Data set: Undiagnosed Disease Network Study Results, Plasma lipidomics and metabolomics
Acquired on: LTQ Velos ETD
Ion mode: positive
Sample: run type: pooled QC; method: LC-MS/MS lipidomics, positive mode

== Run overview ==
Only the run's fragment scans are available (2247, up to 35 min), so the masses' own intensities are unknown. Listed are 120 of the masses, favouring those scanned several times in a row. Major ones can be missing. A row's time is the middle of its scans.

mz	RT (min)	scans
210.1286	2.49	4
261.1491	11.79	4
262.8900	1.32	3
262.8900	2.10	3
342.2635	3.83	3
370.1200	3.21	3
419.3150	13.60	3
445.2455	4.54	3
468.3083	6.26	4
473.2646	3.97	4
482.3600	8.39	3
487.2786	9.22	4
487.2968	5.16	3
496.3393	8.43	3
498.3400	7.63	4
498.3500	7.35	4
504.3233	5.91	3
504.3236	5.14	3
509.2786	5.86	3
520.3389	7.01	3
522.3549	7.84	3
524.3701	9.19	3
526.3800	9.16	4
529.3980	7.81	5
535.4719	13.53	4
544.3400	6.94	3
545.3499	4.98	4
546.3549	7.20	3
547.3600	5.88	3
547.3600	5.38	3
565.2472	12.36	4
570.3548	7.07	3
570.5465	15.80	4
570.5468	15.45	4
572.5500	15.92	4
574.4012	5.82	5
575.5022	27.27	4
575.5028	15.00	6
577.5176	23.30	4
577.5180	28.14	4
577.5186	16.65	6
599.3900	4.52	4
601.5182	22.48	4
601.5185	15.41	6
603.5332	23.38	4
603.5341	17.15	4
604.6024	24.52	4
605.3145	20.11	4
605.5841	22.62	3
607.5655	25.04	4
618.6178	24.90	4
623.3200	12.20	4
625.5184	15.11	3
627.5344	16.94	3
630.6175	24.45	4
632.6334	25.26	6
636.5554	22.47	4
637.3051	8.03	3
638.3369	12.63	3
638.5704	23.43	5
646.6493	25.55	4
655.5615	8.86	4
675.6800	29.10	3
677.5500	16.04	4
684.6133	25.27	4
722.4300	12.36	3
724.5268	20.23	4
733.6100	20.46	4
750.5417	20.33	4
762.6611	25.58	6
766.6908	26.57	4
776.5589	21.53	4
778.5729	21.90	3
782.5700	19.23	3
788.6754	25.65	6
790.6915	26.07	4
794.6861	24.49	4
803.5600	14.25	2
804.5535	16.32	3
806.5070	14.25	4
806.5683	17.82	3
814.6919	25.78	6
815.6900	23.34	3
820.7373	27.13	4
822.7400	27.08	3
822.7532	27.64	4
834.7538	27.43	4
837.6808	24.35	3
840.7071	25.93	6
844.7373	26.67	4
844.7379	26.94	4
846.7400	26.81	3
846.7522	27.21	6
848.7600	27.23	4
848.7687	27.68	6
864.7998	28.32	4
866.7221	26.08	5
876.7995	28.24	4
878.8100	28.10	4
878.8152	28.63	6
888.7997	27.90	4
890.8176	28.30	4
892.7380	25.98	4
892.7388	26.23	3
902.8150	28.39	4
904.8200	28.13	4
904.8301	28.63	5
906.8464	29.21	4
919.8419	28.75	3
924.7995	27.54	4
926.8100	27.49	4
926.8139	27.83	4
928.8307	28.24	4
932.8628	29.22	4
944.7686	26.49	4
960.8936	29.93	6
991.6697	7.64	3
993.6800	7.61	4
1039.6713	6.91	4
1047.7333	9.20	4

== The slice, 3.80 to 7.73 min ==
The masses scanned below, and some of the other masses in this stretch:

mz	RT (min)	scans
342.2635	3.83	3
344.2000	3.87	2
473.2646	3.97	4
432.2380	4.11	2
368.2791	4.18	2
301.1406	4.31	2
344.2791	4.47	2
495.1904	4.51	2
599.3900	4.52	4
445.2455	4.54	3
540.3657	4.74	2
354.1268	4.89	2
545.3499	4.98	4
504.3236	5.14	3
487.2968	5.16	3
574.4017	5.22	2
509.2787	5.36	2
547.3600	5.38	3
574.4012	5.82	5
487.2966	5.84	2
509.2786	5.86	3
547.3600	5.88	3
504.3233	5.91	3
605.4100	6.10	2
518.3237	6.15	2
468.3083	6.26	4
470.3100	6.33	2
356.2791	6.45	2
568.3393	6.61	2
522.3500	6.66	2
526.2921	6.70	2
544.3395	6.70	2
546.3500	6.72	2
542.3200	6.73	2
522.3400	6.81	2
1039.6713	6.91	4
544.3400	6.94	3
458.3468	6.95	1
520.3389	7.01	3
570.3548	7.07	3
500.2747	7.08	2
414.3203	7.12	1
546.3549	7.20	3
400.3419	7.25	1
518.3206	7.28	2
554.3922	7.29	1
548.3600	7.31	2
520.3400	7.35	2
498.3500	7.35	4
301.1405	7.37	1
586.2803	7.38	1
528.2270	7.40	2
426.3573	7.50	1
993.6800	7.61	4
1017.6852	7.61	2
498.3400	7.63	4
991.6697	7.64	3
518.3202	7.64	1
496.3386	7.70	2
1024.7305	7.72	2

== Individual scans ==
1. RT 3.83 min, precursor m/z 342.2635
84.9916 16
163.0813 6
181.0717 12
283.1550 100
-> Ion formula probably C19H36NO4+. This scan alone may not settle the call. Much of the strong signal is not assigned to this ion.

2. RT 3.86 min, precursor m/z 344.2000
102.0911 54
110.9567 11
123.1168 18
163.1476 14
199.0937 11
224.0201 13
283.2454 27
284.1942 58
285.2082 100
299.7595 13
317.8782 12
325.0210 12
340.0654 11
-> Low-mass fragments fit 163.1476 C12H19+, 123.1168 C9H15+, 102.0911 C5H12NO+. No formula scored well. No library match.

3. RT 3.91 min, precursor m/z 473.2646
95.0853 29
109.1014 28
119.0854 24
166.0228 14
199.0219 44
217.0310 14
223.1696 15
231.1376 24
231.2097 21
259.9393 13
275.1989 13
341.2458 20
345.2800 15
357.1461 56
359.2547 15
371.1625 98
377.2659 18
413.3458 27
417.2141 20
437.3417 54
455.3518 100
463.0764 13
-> Low-mass fragments fit 119.0854 C9H11+, 109.1014 C8H13+, 95.0853 C7H11+. No formula scored well. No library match.

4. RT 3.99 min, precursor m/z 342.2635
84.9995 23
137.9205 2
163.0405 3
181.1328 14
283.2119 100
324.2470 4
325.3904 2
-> Ion formula C19H36NO4+; adduct and structure open. This scan alone may not settle the call.

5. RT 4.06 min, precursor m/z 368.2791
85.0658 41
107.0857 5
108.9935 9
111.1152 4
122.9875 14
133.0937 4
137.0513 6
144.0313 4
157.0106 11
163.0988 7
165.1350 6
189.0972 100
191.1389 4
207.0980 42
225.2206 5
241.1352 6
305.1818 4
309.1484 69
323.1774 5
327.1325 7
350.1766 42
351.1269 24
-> Ion formula probably C21H38NO4+. Much of the strong signal is not assigned to this ion.

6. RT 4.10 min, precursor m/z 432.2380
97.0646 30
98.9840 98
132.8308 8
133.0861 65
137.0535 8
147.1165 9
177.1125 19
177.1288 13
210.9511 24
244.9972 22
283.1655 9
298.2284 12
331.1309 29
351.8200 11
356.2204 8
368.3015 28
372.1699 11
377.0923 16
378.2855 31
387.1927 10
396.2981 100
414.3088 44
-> Low-mass fragments fit 147.1165 C11H15+, 133.0861 C6H13O3+. No formula scored well. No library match.

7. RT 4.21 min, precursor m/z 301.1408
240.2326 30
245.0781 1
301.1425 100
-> Ion formula C16H22NaO4+; adduct and structure open. Another ion of the same compound would help confirm this.

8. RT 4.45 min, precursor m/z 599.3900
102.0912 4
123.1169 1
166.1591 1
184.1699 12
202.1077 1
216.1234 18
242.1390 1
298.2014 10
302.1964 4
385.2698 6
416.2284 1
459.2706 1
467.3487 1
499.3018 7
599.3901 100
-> Formula candidates: C31H55N2O9+ 0.60. If C31H55N2O9+: assigned product ions: 499.3018 C25H43N2O8+, 467.3487 C26H47N2O5+, 459.2706 C22H39N2O8+, 416.2284 C20H34NO8+, 385.2698 C20H37N2O5+, 302.1964 C15H28NO5+, 298.2014 C16H28NO4+, 216.1234 C10H18NO4+, 184.1699 C11H22NO+, 166.1591 C11H20N+, 123.1169 C9H15+, 102.0912 C5H12NO+. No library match.

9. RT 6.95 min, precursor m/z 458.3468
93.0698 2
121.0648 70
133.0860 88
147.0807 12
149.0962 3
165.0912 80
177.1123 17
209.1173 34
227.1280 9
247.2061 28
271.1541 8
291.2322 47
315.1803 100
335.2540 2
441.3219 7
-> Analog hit: MG 18:3 | [M+NH4]+ | delta +88.0524 | +C4H8O2. That gives C25H44O6 ([M+NH4]+). Treat the relationship as a lead only.
Peak assignments: 315.1803 C16H27O6+ | 271.1541 C14H23O5+ | 247.2061 C17H27O+ | 227.1280 C12H19O4+ | 209.1173 C12H17O3+ | 165.0912 C10H13O2+ | 147.0807 C10H11O+ | 121.0648 C8H9O+ | 93.0698 C7H9+

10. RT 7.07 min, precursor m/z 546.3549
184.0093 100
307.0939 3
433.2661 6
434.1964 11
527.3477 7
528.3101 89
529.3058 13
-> Ion formula C28H53NO7P+; adduct and structure open. This scan alone may not settle the call. Much of the strong signal is not assigned to this ion.

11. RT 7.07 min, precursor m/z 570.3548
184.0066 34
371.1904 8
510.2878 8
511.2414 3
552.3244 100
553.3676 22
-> Ion formula C30H53NO7P+; adduct and structure open. This scan alone may not settle the call.

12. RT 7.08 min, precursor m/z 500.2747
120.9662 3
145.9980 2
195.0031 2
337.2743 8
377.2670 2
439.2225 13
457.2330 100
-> Tentatively the lipid LPE 18:2 (C23H44NO7P, [M+Na]+). Estimated probability 0.53.
Peak assignments: 457.2330 C21H39NaO7P+ loss of C2H5N | 439.2225 C21H37NaO6P+ loss of C2H7NO | 337.2743 C21H37O3+

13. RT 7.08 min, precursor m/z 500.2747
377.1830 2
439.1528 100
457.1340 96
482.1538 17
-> Ion formula C23H44NNaO7P+; adduct and structure open. This scan alone may not settle the call. Much of the strong signal is not assigned to this ion.

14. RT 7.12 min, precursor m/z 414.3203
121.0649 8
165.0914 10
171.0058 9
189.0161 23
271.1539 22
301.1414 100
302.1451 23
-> Low-mass fragments fit 165.0914 C10H13O2+, 121.0649 C8H9O+. No formula scored well. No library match.

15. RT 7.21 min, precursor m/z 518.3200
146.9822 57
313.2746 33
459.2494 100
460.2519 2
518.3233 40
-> Tentatively the lipid LPC 16:0 (C24H50NO7P, [M+Na]+). Estimated probability 0.64.
Peak assignments: 518.3233 C24H50NNaO7P+ precursor | 459.2494 C21H41NaO7P+ loss of C3H9N | 313.2746 C19H37O3+ | 146.9822 C2H5NaO4P+

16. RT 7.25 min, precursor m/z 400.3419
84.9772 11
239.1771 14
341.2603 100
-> Ion formula C23H46NO4+; adduct and structure open. Much of the strong signal is not assigned to this ion.

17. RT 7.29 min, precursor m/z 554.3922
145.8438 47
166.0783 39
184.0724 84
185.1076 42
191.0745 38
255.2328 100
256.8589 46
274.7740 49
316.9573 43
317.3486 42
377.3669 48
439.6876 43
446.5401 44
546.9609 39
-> Ion formula probably C26H57N3O7P+. This scan alone may not settle the call.

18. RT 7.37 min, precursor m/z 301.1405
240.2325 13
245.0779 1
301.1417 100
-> Ion formula C16H22NaO4+; adduct and structure open. Another ion of the same compound would help confirm this.

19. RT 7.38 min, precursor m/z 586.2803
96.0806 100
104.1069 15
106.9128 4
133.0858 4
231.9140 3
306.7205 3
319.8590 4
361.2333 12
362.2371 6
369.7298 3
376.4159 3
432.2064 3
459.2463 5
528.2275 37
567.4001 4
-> Low-mass fragments fit 104.1069 C5H14NO+, 96.0806 C6H10N+. No formula scored well. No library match.

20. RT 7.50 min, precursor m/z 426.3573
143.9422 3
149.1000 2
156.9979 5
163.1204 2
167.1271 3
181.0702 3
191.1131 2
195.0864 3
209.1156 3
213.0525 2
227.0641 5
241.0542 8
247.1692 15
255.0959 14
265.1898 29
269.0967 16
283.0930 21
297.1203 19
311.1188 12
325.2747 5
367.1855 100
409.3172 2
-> Ion formula probably C25H48NO4+. This scan alone may not settle the call. Much of the strong signal is not assigned to this ion.

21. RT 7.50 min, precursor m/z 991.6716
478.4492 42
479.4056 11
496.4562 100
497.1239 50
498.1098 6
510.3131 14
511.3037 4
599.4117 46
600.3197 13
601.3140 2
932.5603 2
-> Ion formula C48H101N2O14P2+; adduct and structure open. This scan alone may not settle the call.

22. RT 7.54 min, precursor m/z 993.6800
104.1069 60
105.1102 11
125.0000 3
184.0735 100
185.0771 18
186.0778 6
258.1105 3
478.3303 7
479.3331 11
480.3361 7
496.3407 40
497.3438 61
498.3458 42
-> Ion formula probably C48H101N2O14P2+. What was isolated is the M+2 isotope of that ion. Estimated probability 0.68.

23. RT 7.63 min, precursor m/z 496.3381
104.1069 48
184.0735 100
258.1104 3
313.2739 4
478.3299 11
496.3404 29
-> Level 3: LPC 16:0 | C24H50NO7P | [M+H]+. The spectrum gives chain length, not branching or attachment site.
Peak assignments: 496.3404 C24H51NO7P+ precursor | 478.3299 C24H49NO6P+ loss of H2O | 184.0735 C5H15NO4P+ | 104.1069 C5H14NO+

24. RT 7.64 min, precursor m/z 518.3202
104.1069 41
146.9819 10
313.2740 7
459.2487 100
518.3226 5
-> Comes out with scan 23, and together they fit one molecule, C24H50NO7P, as [M+H]+ there and [M+Na]+ here. Likely the lipid LPC 16:0 (C24H50NO7P, [M+Na]+). Estimated probability 0.73.
Peak assignments: 518.3226 C24H50NNaO7P+ precursor | 459.2487 C21H41NaO7P+ loss of C3H9N | 313.2740 C19H37O3+ | 146.9819 C2H5NaO4P+ | 104.1069 C5H14NO+

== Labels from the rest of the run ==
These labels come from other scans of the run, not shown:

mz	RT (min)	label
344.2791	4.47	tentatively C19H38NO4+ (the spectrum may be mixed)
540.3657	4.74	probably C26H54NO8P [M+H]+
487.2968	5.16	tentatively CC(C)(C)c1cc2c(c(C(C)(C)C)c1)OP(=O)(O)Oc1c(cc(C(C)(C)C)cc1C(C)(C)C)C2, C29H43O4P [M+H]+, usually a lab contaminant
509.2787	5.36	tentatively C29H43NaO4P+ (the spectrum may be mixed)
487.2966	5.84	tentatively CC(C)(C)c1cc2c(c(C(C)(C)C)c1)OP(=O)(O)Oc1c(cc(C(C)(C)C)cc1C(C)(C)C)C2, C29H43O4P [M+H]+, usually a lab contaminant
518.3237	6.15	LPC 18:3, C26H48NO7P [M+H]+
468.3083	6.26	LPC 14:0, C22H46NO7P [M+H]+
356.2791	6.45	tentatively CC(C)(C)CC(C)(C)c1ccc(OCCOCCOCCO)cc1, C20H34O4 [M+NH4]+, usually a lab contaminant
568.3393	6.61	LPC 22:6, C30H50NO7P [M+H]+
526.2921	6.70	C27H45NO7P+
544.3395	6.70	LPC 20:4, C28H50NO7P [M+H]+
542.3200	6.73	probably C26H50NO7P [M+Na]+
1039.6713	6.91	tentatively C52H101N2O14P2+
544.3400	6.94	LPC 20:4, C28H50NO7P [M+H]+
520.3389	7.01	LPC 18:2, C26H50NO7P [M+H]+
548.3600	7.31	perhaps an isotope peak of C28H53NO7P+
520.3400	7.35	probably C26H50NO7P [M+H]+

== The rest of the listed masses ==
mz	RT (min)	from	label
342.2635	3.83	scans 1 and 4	tentatively C19H36NO4+ (the spectrum may be mixed)
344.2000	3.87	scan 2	no label
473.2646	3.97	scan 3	no label
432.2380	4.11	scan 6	no label
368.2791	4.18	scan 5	tentatively C21H38NO4+ (the spectrum may be mixed)
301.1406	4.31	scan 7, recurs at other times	probably C16H22NaO4+ (perhaps background, or a peak's tail)
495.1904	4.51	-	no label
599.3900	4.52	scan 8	no label
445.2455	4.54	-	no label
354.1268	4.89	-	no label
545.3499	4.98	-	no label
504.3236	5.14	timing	probably [M+NH4]+ of the molecule that gives 487.2968 (C29H43O4P), usually a lab contaminant
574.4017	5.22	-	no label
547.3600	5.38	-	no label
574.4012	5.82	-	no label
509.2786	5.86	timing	probably [M+Na]+ of the molecule that gives 487.2966 (C29H43O4P), usually a lab contaminant
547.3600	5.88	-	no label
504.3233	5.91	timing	probably [M+NH4]+ of the molecule that gives 487.2966 (C29H43O4P), usually a lab contaminant
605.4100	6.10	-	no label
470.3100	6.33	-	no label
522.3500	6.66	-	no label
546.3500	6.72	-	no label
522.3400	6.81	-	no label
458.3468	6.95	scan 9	probably C25H44O6 [M+NH4]+
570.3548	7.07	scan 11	probably C30H53NO7P+
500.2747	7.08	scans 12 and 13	tentatively LPE 18:2, C23H44NO7P [M+Na]+
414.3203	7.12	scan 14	no label
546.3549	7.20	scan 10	probably C28H53NO7P+ (the spectrum may be mixed)
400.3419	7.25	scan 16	probably C23H46NO4+ (the spectrum may be mixed)
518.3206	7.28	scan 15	tentatively LPC 16:0, C24H50NO7P [M+Na]+
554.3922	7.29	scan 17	tentatively C26H57N3O7P+
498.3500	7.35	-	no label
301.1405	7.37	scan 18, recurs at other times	probably C16H22NaO4+ (perhaps background, or a peak's tail)
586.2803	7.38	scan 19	no label
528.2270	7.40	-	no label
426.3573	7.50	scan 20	tentatively C25H48NO4+ (the spectrum may be mixed)
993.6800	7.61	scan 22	perhaps an isotope peak of C48H101N2O14P2+
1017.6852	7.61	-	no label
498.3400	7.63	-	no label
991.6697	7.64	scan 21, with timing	probably [2M+H]+ of the molecule that gives 496.3386 (LPC 16:0)
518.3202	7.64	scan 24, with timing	probably [M+Na]+ of the molecule that gives 496.3386 (LPC 16:0)
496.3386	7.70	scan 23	LPC 16:0, C24H50NO7P [M+H]+
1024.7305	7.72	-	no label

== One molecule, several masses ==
- At 5.16 min, 2 masses probably come from one molecule, tentatively CC(C)(C)c1cc2c(c(C(C)(C)C)c1)OP(=O)(O)Oc1c(cc(C(C)(C)C)cc1C(C)(C)C)C2 (C29H43O4P), usually a lab contaminant: 487.2968 [M+H]+ and 504.3236 [M+NH4]+.
- At 5.84 min, 3 masses probably come from one molecule, tentatively CC(C)(C)c1cc2c(c(C(C)(C)C)c1)OP(=O)(O)Oc1c(cc(C(C)(C)C)cc1C(C)(C)C)C2 (C29H43O4P), usually a lab contaminant: 487.2966 [M+H]+, 509.2786 [M+Na]+ and 504.3233 [M+NH4]+.
- At 7.70 min, 3 masses probably come from one molecule, LPC 16:0 (C24H50NO7P): 496.3386 [M+H]+, 518.3202 [M+Na]+ and 991.6697 [2M+H]+.